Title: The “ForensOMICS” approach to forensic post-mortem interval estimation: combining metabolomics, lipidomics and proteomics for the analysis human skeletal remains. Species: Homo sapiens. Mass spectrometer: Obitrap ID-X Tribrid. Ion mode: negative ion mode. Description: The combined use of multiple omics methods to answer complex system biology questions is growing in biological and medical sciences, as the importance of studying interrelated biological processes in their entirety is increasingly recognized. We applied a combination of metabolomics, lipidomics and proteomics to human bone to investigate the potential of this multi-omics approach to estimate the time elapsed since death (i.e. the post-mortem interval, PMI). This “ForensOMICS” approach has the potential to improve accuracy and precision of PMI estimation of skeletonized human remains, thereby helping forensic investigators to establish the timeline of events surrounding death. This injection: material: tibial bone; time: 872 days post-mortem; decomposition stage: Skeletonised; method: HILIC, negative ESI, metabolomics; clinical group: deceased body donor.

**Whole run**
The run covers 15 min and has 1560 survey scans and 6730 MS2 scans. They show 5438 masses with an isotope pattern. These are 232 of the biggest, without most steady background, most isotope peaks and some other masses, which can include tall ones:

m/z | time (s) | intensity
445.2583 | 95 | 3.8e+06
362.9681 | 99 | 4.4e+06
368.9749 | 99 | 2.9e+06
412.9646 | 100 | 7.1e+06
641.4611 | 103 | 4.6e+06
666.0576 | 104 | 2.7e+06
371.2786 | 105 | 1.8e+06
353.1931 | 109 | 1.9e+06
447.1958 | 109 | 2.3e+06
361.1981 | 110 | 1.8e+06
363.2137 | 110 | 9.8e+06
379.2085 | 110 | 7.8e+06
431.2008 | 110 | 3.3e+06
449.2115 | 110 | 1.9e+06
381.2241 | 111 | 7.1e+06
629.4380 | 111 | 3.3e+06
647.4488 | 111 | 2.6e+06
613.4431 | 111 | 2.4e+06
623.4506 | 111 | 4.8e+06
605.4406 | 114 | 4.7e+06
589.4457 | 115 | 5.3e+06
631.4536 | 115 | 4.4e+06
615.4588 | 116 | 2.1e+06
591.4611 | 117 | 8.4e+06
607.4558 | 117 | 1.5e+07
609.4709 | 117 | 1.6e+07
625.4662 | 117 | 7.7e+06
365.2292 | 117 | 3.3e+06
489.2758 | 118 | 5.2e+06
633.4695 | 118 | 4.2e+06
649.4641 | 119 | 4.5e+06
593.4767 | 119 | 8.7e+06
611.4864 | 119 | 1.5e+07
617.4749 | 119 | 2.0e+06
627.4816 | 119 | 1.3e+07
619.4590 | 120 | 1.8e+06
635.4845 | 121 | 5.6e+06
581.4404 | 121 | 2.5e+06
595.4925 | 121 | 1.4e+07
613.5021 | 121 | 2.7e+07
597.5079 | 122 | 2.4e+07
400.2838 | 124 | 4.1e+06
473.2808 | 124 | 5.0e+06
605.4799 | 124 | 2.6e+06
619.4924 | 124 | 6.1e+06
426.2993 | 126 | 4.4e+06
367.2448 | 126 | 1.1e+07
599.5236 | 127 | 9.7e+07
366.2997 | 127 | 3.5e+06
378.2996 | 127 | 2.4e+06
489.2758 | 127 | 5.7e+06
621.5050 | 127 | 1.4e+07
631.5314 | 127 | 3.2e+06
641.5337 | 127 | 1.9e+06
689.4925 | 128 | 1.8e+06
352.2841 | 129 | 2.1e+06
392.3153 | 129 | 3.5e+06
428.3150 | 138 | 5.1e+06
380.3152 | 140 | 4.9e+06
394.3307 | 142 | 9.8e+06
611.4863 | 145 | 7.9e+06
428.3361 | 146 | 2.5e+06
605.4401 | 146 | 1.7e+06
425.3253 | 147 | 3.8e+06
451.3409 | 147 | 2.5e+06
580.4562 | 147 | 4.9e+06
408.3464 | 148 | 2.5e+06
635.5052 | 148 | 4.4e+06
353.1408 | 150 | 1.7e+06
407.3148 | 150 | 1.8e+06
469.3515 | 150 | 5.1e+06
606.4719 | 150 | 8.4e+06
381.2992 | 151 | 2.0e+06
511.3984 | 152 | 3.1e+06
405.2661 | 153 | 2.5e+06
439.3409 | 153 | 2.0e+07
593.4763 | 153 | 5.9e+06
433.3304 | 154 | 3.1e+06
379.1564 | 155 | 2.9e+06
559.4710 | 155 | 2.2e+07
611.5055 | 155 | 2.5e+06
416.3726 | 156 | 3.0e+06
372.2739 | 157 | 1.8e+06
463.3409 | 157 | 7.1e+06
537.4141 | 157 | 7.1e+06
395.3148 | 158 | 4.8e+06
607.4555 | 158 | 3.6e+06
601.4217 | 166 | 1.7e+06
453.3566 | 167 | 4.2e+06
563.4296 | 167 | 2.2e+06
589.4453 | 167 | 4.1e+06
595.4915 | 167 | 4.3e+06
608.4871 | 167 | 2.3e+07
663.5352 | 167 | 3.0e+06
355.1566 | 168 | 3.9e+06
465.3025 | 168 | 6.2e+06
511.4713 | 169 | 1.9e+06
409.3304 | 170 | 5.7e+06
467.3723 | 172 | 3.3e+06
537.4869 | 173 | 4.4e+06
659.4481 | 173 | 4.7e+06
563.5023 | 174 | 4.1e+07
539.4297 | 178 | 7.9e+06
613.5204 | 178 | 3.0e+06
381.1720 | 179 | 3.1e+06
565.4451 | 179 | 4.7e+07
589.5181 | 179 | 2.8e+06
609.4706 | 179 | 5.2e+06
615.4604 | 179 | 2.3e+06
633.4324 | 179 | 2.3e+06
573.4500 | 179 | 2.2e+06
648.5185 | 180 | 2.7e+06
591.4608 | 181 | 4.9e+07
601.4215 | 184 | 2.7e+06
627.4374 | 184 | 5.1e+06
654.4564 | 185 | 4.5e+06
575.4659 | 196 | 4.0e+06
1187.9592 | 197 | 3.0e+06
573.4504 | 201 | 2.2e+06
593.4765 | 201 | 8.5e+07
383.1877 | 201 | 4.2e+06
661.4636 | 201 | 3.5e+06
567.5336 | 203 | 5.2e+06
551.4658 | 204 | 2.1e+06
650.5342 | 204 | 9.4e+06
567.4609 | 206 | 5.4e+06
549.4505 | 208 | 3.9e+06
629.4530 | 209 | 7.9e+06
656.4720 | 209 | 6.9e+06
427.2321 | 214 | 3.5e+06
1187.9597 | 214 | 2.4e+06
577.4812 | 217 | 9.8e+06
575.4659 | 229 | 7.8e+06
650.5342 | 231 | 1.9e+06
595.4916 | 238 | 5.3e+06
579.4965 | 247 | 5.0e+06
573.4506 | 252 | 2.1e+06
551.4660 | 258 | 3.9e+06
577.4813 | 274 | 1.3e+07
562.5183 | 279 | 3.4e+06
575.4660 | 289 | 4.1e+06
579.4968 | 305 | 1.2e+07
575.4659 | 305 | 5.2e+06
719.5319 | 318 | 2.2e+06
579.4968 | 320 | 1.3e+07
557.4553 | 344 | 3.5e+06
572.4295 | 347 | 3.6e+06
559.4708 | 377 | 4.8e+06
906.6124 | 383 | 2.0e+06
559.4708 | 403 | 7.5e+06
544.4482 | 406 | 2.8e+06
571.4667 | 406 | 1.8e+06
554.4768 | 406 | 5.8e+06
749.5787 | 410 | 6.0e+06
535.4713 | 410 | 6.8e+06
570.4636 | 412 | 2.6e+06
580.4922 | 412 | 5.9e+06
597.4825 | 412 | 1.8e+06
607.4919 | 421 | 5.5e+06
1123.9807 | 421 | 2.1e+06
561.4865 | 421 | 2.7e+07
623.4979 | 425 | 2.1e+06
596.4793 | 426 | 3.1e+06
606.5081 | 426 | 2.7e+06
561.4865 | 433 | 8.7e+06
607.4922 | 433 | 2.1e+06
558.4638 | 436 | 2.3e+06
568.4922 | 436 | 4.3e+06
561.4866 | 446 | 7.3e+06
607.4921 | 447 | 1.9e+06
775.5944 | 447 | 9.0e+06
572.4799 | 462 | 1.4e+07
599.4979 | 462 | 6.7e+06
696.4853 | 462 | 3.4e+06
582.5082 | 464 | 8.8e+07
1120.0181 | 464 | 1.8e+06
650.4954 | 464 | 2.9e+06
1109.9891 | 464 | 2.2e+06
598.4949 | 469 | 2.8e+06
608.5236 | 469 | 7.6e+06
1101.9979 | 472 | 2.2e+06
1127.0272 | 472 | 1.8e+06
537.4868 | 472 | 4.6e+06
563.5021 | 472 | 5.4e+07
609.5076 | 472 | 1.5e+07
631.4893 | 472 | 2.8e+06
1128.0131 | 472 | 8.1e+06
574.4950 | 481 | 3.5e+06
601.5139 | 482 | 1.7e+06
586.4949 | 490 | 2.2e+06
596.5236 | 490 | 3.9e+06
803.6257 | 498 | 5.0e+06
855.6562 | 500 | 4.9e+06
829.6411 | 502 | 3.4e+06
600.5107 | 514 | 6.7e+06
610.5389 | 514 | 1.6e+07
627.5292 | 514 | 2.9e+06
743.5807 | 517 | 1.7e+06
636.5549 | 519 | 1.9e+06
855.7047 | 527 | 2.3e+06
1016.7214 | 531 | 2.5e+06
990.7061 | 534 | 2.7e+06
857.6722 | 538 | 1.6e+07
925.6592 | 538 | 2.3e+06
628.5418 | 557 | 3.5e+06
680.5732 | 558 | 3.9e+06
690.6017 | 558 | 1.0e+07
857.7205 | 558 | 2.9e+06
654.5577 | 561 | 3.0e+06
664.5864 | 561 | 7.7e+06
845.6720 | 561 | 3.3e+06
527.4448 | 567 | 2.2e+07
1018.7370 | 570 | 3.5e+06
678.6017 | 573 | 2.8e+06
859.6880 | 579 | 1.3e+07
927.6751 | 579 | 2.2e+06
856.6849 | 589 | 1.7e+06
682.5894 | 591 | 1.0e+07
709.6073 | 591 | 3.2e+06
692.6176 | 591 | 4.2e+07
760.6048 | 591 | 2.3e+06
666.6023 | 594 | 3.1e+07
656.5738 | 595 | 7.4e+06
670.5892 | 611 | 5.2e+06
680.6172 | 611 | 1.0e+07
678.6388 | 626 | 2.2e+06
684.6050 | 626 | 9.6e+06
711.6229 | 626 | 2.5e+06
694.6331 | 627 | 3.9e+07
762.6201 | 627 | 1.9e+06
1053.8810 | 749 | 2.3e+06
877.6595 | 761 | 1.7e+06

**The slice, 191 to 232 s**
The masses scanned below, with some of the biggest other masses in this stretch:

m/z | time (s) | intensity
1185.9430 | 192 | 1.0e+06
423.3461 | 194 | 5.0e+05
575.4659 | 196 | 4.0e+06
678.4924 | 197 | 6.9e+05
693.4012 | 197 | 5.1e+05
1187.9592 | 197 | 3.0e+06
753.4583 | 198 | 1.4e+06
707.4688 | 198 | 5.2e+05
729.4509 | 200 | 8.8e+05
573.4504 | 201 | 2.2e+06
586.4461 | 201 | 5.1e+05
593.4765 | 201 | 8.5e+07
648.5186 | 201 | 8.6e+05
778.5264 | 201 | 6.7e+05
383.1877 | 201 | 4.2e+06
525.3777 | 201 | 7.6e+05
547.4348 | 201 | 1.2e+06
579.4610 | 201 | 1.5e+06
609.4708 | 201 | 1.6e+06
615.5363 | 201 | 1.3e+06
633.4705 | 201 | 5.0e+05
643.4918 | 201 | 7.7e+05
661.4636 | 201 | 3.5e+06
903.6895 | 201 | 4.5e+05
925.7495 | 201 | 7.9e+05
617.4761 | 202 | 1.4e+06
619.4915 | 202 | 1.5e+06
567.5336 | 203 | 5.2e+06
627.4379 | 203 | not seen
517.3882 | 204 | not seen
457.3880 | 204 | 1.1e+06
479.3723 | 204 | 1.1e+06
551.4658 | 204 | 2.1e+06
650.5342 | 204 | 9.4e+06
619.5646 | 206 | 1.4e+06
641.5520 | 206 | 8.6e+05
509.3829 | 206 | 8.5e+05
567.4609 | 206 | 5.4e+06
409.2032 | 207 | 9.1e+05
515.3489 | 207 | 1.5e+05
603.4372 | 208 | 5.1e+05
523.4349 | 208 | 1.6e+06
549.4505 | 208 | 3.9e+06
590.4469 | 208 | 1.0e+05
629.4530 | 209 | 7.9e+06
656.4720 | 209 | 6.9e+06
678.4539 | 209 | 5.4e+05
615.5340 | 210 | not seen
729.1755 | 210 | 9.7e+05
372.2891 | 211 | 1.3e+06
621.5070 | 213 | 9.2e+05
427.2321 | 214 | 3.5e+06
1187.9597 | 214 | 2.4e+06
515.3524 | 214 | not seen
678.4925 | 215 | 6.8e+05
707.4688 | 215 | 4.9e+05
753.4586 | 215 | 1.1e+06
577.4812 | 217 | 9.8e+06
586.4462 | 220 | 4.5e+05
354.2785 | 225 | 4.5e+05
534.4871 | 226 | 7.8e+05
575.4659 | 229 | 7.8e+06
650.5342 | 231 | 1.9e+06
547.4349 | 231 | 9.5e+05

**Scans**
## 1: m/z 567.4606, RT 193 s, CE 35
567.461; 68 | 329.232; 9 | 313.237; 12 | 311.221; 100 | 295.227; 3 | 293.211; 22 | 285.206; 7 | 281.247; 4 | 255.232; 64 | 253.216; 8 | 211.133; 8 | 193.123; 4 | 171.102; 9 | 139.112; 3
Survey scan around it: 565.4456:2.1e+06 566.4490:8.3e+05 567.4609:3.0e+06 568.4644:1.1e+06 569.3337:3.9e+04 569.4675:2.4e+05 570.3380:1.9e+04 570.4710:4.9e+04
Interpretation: The ion is C34H63O6-. Estimated probability 0.99. Class: Fatty Acyls.
Peak assignments:
  m/z 171.102 C9H15O3-
  m/z 211.133 C12H19O3-
  m/z 253.216 C16H29O2-
  m/z 255.232 C16H31O2-
  m/z 285.206 C16H29O4-
  m/z 293.211 C18H29O3-
  m/z 311.221 C18H31O4-
  m/z 313.237 C18H33O4-
  m/z 329.232 C18H33O5-
  m/z 567.461 C34H63O6- precursor

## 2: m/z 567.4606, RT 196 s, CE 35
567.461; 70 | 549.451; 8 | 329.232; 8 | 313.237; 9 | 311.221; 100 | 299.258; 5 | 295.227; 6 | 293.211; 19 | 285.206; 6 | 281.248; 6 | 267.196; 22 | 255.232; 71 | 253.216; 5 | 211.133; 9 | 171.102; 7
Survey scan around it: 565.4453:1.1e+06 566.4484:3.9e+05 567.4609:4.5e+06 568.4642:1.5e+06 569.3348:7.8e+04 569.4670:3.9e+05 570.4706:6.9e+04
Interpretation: The ion is C34H63O6-. Estimated probability 0.97.
Peak assignments:
  m/z 171.102 C9H15O3-
  m/z 211.133 C12H19O3-
  m/z 253.216 C16H29O2-
  m/z 255.232 C16H31O2-
  m/z 267.196 C16H27O3-
  m/z 281.248 C18H33O2-
  m/z 285.206 C16H29O4-
  m/z 293.211 C18H29O3-
  m/z 295.227 C18H31O3-
  m/z 299.258 C18H35O3-
  m/z 311.221 C18H31O4-
  m/z 313.237 C18H33O4-
  m/z 329.232 C18H33O5-
  m/z 549.451 C34H61O5-
  m/z 567.461 C34H63O6- precursor

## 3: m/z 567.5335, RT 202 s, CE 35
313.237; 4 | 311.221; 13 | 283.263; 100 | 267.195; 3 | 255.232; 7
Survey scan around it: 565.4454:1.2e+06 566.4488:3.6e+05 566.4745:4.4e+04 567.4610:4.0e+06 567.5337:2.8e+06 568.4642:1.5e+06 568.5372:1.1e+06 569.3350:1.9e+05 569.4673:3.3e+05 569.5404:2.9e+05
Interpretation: The ion is C36H71O4-. Estimated probability 0.98.
Peak assignments:
  m/z 255.232 C16H31O2-
  m/z 283.263 C18H35O2-
  m/z 313.237 C18H33O4-

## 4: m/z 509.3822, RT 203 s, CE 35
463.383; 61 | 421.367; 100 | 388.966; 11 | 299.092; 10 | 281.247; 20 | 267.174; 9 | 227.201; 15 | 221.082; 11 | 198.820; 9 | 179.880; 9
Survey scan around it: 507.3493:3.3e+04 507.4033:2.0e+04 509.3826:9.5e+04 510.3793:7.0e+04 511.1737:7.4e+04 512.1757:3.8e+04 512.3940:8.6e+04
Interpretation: The ion is C30H53O6-. A better scan would help confirm this. Estimated probability 0.94.
Peak assignments:
  m/z 221.082 C12H13O4-
  m/z 227.201 C14H27O2-
  m/z 267.174 C19H23O-
  m/z 281.247 C18H33O2-
  m/z 421.367 C27H49O3-

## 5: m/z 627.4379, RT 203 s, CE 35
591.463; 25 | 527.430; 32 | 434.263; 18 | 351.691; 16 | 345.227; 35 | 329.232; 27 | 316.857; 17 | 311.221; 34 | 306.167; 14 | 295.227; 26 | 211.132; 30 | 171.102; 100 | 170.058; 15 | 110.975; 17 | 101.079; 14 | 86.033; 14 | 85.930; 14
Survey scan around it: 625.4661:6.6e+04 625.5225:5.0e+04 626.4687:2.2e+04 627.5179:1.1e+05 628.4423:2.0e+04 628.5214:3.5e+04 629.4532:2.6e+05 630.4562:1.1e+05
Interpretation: Likely formula C36H64O6 ([M+Cl]-, ion C36H64ClO6-). Another ion of the same compound would help confirm this. Estimated probability 0.75.
Peak assignments:
  m/z 171.102 C9H15O3-
  m/z 211.132 C12H19O3-
  m/z 295.227 C18H31O3-
  m/z 311.221 C18H31O4-
  m/z 329.232 C18H33O5-
  m/z 345.227 C18H33O6-
  m/z 527.430 C31H59O6-
  m/z 591.463 C36H63O6-

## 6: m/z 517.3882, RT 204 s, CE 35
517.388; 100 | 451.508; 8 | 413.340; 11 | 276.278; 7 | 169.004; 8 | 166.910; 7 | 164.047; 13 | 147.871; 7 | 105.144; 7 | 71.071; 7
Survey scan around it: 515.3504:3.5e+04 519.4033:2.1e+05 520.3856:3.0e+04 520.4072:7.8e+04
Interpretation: Tentative composition C32H53O5-.

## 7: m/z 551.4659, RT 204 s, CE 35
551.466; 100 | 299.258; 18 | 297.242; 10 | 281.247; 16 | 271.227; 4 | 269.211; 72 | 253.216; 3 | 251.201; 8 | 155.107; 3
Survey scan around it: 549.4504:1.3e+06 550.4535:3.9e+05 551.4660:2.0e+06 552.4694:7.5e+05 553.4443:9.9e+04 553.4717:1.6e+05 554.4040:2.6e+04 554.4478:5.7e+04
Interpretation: The ion is C34H63O5-. Estimated probability 0.96. Class: Fatty Acyls.
Peak assignments:
  m/z 251.201 C16H27O2-
  m/z 269.211 C16H29O3-
  m/z 271.227 C16H31O3-
  m/z 281.247 C18H33O2-
  m/z 297.242 C18H33O3-
  m/z 299.258 C18H35O3-
  m/z 551.466 C34H63O5- precursor

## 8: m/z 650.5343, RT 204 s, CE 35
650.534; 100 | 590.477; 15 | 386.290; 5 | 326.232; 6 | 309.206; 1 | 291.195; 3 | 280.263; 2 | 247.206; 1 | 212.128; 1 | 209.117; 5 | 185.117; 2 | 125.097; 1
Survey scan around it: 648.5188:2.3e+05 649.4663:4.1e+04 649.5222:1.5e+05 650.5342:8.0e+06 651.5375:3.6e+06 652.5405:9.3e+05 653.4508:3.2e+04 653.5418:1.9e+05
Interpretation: Tentative composition C39H72NO6-. Estimated probability 0.54.
Peak assignments:
  m/z 125.097 C8H13O-
  m/z 185.117 C10H17O3-
  m/z 209.117 C12H17O3-
  m/z 280.263 C18H34NO-
  m/z 291.195 C18H27O3-
  m/z 309.206 C18H29O4-
  m/z 326.232 C18H32NO4-
  m/z 386.290 C21H40NO5-
  m/z 590.477 C36H64NO5-
  m/z 650.534 C39H72NO6- precursor

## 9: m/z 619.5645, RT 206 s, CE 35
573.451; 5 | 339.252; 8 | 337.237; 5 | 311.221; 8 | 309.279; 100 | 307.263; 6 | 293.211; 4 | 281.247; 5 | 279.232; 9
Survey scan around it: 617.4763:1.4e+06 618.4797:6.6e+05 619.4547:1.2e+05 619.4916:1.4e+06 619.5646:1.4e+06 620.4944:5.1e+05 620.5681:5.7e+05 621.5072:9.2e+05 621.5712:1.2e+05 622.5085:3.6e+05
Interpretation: The ion is C40H75O4-. Estimated probability 0.91.
Peak assignments:
  m/z 279.232 C18H31O2-
  m/z 281.247 C18H33O2-
  m/z 293.211 C18H29O3-
  m/z 307.263 C20H35O2-
  m/z 309.279 C20H37O2-
  m/z 311.221 C18H31O4-
  m/z 337.237 C20H33O4-
  m/z 339.252 C20H35O4-

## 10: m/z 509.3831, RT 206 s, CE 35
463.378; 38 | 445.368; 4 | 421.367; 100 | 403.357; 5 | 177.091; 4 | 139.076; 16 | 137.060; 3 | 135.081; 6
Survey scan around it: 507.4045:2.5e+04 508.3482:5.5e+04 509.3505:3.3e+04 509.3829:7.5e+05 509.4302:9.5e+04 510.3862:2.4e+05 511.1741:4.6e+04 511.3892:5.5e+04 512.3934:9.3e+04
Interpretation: The ion is C30H53O6-. Estimated probability 0.99.
Peak assignments:
  m/z 135.081 C9H11O-
  m/z 139.076 C8H11O2-
  m/z 403.357 C27H47O2-
  m/z 421.367 C27H49O3-
  m/z 445.368 C29H49O3-
  m/z 463.378 C29H51O4-

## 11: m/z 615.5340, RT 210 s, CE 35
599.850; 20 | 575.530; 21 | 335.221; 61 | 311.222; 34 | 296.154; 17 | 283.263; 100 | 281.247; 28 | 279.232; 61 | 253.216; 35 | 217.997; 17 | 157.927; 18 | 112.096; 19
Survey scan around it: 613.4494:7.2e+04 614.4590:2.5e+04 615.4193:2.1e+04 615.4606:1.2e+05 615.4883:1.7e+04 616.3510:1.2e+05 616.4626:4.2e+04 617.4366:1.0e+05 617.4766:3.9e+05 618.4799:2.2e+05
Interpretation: Tentative composition C40H71O4-. Estimated probability 0.69.
Peak assignments:
  m/z 253.216 C16H29O2-
  m/z 279.232 C18H31O2-
  m/z 281.247 C18H33O2-
  m/z 283.263 C18H35O2-
  m/z 311.222 C18H31O4-
  m/z 335.221 C20H31O4-

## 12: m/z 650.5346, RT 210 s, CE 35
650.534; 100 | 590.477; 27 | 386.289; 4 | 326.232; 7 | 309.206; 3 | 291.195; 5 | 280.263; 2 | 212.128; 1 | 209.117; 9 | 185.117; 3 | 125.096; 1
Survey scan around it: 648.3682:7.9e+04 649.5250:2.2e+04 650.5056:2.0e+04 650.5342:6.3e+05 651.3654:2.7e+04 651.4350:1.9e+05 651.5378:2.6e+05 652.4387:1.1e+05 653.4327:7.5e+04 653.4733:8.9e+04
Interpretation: Tentative composition C39H72NO6-. Estimated probability 0.54.
Peak assignments:
  m/z 185.117 C10H17O3-
  m/z 209.117 C12H17O3-
  m/z 280.263 C18H34NO-
  m/z 291.195 C18H27O3-
  m/z 309.206 C18H29O4-
  m/z 326.232 C18H32NO4-
  m/z 386.289 C21H40NO5-
  m/z 590.477 C36H64NO5-
  m/z 650.534 C39H72NO6- precursor

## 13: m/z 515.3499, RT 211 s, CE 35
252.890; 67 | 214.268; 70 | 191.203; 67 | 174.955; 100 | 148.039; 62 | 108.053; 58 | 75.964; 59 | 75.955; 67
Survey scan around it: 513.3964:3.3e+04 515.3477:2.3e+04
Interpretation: Tentative composition C29H52ClO5-. Another ion of the same compound would help confirm this. Much of the strong signal is not assigned to this ion.

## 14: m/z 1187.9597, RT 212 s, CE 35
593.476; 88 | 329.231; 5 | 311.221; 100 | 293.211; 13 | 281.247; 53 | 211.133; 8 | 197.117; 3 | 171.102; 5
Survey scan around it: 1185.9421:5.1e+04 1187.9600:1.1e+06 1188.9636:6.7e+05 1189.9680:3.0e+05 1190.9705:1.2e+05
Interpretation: Tentative composition C72H131O12-. Estimated probability 0.88. Class: Fatty Acyls. Another ion of the same compound would help confirm this.
Peak assignments:
  m/z 171.102 C9H15O3-
  m/z 211.133 C12H19O3-
  m/z 281.247 C18H33O2-
  m/z 293.211 C18H29O3-
  m/z 311.221 C18H31O4-
  m/z 329.231 C18H33O5-

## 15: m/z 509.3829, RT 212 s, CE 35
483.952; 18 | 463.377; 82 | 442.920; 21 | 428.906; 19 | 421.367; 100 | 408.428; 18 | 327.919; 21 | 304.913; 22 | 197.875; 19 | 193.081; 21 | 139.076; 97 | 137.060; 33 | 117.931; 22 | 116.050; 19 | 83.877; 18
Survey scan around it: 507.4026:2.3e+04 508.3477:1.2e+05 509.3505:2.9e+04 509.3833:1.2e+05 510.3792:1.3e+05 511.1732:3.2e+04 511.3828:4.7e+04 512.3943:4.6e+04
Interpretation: Tentative composition C30H53O6-. Estimated probability 0.50.
Peak assignments:
  m/z 137.060 C8H9O2-
  m/z 139.076 C8H11O2-
  m/z 421.367 C27H49O3-
  m/z 463.377 C29H51O4-

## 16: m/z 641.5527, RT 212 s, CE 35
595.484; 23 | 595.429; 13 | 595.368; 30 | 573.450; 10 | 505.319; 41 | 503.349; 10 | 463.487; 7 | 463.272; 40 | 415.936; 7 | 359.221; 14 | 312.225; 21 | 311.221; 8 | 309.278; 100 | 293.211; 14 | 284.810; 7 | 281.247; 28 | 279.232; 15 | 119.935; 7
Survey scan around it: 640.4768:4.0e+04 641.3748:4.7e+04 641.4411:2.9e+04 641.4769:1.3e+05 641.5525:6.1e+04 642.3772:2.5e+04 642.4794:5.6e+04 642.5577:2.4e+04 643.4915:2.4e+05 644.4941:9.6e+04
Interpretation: The ion is C42H73O4-. A better scan would help confirm this. The spectrum may be mixed.

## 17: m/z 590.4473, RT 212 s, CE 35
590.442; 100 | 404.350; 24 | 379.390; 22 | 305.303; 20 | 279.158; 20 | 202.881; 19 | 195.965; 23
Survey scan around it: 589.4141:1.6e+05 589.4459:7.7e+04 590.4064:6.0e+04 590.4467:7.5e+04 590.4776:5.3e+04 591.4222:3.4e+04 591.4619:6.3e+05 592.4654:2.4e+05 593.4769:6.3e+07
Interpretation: [M-H]- of C32H65NO6S; a weak lead is CC(C)CCCCCCCCCCCC(O)C(CS(=O)(=O)O)NC(=O)C(O)CCCCCCCCCCC(C)C or something close to it. Estimated probability 0.51. Class: Fatty Acyls. A better scan would help confirm this. The spectrum may be mixed.
Peak assignments:
  m/z 279.158 C16H23O4-
  m/z 379.390 C26H51O-
  m/z 590.442 C32H64NO6S- precursor
Structure candidates for C32H65NO6S [M-H]-, most likely first:
  40% CC(C)CCCCCCCCCCCC(O)C(CS(=O)(=O)O)NC(=O)C(O)CCCCCCCCCCC(C)C
  21% CCCCCCCCCCCCCCC(O)C(CS(=O)(=O)O)NC(=O)C(O)CCCCCCCCCCCCC
  39% none of these

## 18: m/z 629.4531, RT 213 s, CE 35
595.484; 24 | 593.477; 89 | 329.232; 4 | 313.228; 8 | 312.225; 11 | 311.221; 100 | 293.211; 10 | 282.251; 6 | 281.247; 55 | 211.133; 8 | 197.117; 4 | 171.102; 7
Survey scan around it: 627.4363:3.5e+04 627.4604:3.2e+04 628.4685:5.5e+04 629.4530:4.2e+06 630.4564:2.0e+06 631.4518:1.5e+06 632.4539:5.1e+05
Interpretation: Tentative composition C36H66ClO6-. Estimated probability 0.64.
Peak assignments:
  m/z 171.102 C9H15O3-
  m/z 211.133 C12H19O3-
  m/z 281.247 C18H33O2-
  m/z 293.211 C18H29O3-
  m/z 311.221 C18H31O4-
  m/z 329.232 C18H33O5-
  m/z 593.477 C36H65O6-

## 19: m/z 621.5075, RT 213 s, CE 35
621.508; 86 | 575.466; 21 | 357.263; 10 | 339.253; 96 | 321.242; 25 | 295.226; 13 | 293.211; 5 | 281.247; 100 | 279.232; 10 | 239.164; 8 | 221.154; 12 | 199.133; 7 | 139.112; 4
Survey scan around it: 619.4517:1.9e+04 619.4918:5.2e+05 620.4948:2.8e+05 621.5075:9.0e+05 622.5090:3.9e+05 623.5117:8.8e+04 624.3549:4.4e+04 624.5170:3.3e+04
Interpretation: Tentative composition C38H69O6-. Estimated probability 0.79.
Peak assignments:
  m/z 139.112 C9H15O-
  m/z 199.133 C11H19O3-
  m/z 221.154 C14H21O2-
  m/z 239.164 C14H23O3-
  m/z 279.232 C18H31O2-
  m/z 281.247 C18H33O2-
  m/z 293.211 C18H29O3-
  m/z 295.226 C18H31O3-
  m/z 321.242 C20H33O3-
  m/z 339.253 C20H35O4-
  m/z 357.263 C20H37O5-
  m/z 575.466 C36H63O5-
  m/z 621.508 C38H69O6- precursor

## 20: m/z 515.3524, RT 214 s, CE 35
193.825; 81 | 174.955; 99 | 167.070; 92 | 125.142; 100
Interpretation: Tentative composition C29H52ClO5-. Another ion of the same compound would help confirm this. Much of the strong signal is not assigned to this ion.

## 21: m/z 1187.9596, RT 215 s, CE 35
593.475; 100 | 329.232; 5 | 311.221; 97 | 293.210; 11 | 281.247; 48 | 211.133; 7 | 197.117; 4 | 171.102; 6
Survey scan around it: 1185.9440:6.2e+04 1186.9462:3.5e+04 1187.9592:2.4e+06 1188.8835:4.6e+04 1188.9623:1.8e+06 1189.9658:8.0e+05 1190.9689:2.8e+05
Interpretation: Tentative composition C72H131O12-. Another ion of the same compound would help confirm this. Estimated probability 0.87.
Peak assignments:
  m/z 171.102 C9H15O3-
  m/z 211.133 C12H19O3-
  m/z 281.247 C18H33O2-
  m/z 293.210 C18H29O3-
  m/z 311.221 C18H31O4-
  m/z 329.232 C18H33O5-

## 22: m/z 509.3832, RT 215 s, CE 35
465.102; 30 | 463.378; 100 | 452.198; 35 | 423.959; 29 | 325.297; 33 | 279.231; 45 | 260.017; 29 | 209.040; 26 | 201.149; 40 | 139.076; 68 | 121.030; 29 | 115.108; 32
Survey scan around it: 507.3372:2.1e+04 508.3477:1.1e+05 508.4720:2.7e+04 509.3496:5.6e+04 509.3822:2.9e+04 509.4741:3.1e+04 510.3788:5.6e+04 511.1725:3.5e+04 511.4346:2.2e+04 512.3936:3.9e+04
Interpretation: Tentative composition C30H53O6-. Estimated probability 0.69. The spectrum may be mixed.
Peak assignments:
  m/z 121.030 C7H5O2-
  m/z 139.076 C8H11O2-
  m/z 201.149 C11H21O3-
  m/z 279.231 C18H31O2-
  m/z 463.378 C29H51O4-

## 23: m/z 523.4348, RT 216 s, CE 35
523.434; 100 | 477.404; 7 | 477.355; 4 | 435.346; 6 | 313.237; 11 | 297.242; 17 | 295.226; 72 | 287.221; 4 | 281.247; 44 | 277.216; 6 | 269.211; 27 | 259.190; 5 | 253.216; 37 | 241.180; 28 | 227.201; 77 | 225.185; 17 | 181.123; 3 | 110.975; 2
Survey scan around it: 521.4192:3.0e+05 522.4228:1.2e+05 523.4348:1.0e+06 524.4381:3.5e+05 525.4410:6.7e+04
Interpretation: Likely formula C32H60O5 ([M-H]-, ion C32H59O5-). Estimated probability 0.98.
Peak assignments:
  m/z 225.185 C14H25O2-
  m/z 227.201 C14H27O2-
  m/z 241.180 C14H25O3-
  m/z 253.216 C16H29O2-
  m/z 259.190 C14H27O4-
  m/z 269.211 C16H29O3-
  m/z 277.216 C18H29O2-
  m/z 281.247 C18H33O2-
  m/z 287.221 C16H31O4-
  m/z 295.226 C18H31O3-
  m/z 297.242 C18H33O3-
  m/z 313.237 C18H33O4-
  m/z 435.346 C27H47O4-
  m/z 523.434 C32H59O5- precursor
Structure candidates for C32H60O5 [M-H]-, most likely first:
  7% CCCCCC=CCC(O)C(CCCCCCCC(=O)O)OC(=O)CCCCCCCCCCCCC (in silico)
  93% none of these

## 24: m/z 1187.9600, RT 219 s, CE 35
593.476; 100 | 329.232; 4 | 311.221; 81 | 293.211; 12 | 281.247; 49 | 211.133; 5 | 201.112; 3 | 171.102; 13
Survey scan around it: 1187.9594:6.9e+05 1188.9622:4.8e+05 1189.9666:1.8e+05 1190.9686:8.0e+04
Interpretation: Tentative composition C72H131O12-. Estimated probability 0.90. Class: Fatty Acyls. Another ion of the same compound would help confirm this.
Peak assignments:
  m/z 171.102 C9H15O3-
  m/z 211.133 C12H19O3-
  m/z 281.247 C18H33O2-
  m/z 293.211 C18H29O3-
  m/z 311.221 C18H31O4-
  m/z 329.232 C18H33O5-

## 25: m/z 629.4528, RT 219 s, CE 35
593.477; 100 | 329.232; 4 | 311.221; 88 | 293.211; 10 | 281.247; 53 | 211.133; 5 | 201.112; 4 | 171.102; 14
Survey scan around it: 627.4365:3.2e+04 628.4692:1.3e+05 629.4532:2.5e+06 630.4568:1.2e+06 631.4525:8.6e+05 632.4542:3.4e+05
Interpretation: Tentative composition C36H66ClO6-. Estimated probability 0.64.
Peak assignments:
  m/z 171.102 C9H15O3-
  m/z 211.133 C12H19O3-
  m/z 281.247 C18H33O2-
  m/z 293.211 C18H29O3-
  m/z 311.221 C18H31O4-
  m/z 329.232 C18H33O5-
  m/z 593.477 C36H65O6-

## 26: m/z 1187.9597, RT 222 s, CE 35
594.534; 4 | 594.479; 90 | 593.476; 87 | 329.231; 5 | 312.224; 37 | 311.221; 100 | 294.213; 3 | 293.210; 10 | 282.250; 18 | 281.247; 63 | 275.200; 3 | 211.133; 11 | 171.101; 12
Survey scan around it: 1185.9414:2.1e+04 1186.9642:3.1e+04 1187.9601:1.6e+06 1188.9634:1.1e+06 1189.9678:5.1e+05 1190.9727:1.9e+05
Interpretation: The ion is C72H131O12-. Another ion of the same compound would help confirm this. Much of the strong signal is not assigned to this ion.

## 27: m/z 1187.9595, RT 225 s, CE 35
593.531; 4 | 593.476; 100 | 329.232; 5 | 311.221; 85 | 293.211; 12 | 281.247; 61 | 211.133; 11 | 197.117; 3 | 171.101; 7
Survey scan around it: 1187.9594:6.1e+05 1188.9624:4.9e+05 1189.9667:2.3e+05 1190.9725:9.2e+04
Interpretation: The ion is C72H131O12-. Estimated probability 0.97. Class: Fatty Acyls. Another ion of the same compound would help confirm this.
Peak assignments:
  m/z 171.101 C9H15O3-
  m/z 211.133 C12H19O3-
  m/z 281.247 C18H33O2-
  m/z 293.211 C18H29O3-
  m/z 311.221 C18H31O4-
  m/z 329.232 C18H33O5-

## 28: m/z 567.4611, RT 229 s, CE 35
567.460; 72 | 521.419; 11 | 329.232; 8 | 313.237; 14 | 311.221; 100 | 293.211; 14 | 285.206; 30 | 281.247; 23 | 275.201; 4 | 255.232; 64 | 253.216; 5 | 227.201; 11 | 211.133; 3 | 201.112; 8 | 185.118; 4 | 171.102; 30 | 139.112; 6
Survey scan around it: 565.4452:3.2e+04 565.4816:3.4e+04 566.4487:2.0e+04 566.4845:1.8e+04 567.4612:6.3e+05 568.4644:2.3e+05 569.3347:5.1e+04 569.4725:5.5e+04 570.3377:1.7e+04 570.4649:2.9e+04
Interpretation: The ion is C34H63O6-. Estimated probability 0.99.
Peak assignments:
  m/z 139.112 C9H15O-
  m/z 171.102 C9H15O3-
  m/z 185.118 C10H17O3-
  m/z 201.112 C10H17O4-
  m/z 227.201 C14H27O2-
  m/z 253.216 C16H29O2-
  m/z 255.232 C16H31O2-
  m/z 275.201 C18H27O2-
  m/z 281.247 C18H33O2-
  m/z 285.206 C16H29O4-
  m/z 293.211 C18H29O3-
  m/z 311.221 C18H31O4-
  m/z 313.237 C18H33O4-
  m/z 329.232 C18H33O5-
  m/z 521.419 C32H57O5-
  m/z 567.460 C34H63O6- precursor

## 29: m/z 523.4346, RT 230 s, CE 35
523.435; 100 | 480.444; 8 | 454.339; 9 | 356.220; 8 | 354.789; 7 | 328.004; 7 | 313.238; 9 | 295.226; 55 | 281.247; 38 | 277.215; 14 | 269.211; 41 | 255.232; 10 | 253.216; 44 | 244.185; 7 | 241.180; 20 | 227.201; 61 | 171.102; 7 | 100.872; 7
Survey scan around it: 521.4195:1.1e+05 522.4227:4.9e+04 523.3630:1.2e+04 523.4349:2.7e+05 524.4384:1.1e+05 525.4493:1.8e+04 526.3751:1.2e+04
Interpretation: Likely formula C32H60O5 ([M-H]-, ion C32H59O5-). Estimated probability 0.95.
Peak assignments:
  m/z 171.102 C9H15O3-
  m/z 227.201 C14H27O2-
  m/z 241.180 C14H25O3-
  m/z 253.216 C16H29O2-
  m/z 255.232 C16H31O2-
  m/z 269.211 C16H29O3-
  m/z 277.215 C18H29O2-
  m/z 281.247 C18H33O2-
  m/z 295.226 C18H31O3-
  m/z 313.238 C18H33O4-
  m/z 523.435 C32H59O5- precursor
Structure candidates for C32H60O5 [M-H]-, most likely first:
  7% CCCCCC=CCC(O)C(CCCCCCCC(=O)O)OC(=O)CCCCCCCCCCCCC (in silico)
  93% none of these

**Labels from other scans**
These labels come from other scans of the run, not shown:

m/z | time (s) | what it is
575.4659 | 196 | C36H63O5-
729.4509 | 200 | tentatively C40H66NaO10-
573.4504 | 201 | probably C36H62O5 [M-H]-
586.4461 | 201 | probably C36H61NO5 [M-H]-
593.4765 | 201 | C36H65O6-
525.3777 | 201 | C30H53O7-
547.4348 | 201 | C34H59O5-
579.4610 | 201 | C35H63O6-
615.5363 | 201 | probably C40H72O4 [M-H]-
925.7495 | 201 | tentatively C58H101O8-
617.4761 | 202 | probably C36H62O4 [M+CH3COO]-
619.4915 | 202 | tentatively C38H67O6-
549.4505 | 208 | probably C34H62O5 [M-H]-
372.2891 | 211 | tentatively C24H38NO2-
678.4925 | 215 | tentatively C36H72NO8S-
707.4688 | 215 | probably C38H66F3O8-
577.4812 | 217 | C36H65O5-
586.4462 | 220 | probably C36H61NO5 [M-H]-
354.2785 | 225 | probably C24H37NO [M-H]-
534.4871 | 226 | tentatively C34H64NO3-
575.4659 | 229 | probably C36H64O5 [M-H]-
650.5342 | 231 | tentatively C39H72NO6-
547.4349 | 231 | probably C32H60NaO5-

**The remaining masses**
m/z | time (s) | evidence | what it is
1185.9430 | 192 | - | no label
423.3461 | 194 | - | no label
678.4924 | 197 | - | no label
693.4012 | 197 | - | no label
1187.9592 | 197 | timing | probably [2M-H]- of the molecule that gives 593.4765 (C36H66O6)
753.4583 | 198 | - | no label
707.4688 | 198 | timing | probably [M+CF3COO]- of the molecule that gives 593.4765 (C36H66O6)
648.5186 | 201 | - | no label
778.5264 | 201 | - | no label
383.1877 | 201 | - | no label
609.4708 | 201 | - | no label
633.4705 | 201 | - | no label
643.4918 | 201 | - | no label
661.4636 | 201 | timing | probably [M-H+HCOONa]- of the molecule that gives 593.4765 (C36H66O6)
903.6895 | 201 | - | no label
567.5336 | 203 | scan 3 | C36H71O4-
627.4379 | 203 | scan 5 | probably C36H64O6 [M+Cl]- (not in the survey scan, so doubtful)
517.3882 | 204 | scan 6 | tentatively C32H53O5- (not in the survey scan, so doubtful)
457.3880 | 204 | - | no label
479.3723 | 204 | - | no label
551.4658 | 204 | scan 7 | C34H63O5-
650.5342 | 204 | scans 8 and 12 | tentatively C39H72NO6-
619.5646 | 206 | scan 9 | C40H75O4-
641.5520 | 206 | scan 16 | probably C42H73O4- (the spectrum may be mixed)
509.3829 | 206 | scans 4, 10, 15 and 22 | probably C30H53O6-
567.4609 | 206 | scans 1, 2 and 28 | C34H63O6-
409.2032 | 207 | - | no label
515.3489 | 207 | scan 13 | tentatively C29H52ClO5- (the spectrum may be mixed)
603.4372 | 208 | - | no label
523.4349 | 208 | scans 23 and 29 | probably C32H60O5 [M-H]-
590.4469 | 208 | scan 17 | tentatively CC(C)CCCCCCCCCCCC(O)C(CS(=O)(=O)O)NC(=O)C(O)CCCCCCCCCCC(C)C or an isomer, C32H65NO6S [M-H]- (the spectrum may be mixed)
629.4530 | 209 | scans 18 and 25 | tentatively C36H66ClO6-
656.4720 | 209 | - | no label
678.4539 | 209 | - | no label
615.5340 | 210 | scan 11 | tentatively C40H71O4- (not in the survey scan, so doubtful)
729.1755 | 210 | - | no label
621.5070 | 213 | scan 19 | tentatively C38H69O6-
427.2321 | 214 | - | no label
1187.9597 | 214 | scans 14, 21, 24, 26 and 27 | tentatively C72H131O12-
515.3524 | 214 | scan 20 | tentatively C29H52ClO5- (the spectrum may be mixed) (not in the survey scan, so doubtful)
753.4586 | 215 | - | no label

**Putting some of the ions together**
- At 201 s, 4 masses probably come from one molecule, C36H66O6: 593.4765 [M-H]-, 661.4636 [M-H+HCOONa]-, 707.4688 [M+CF3COO]- and 1187.9592 [2M-H]-.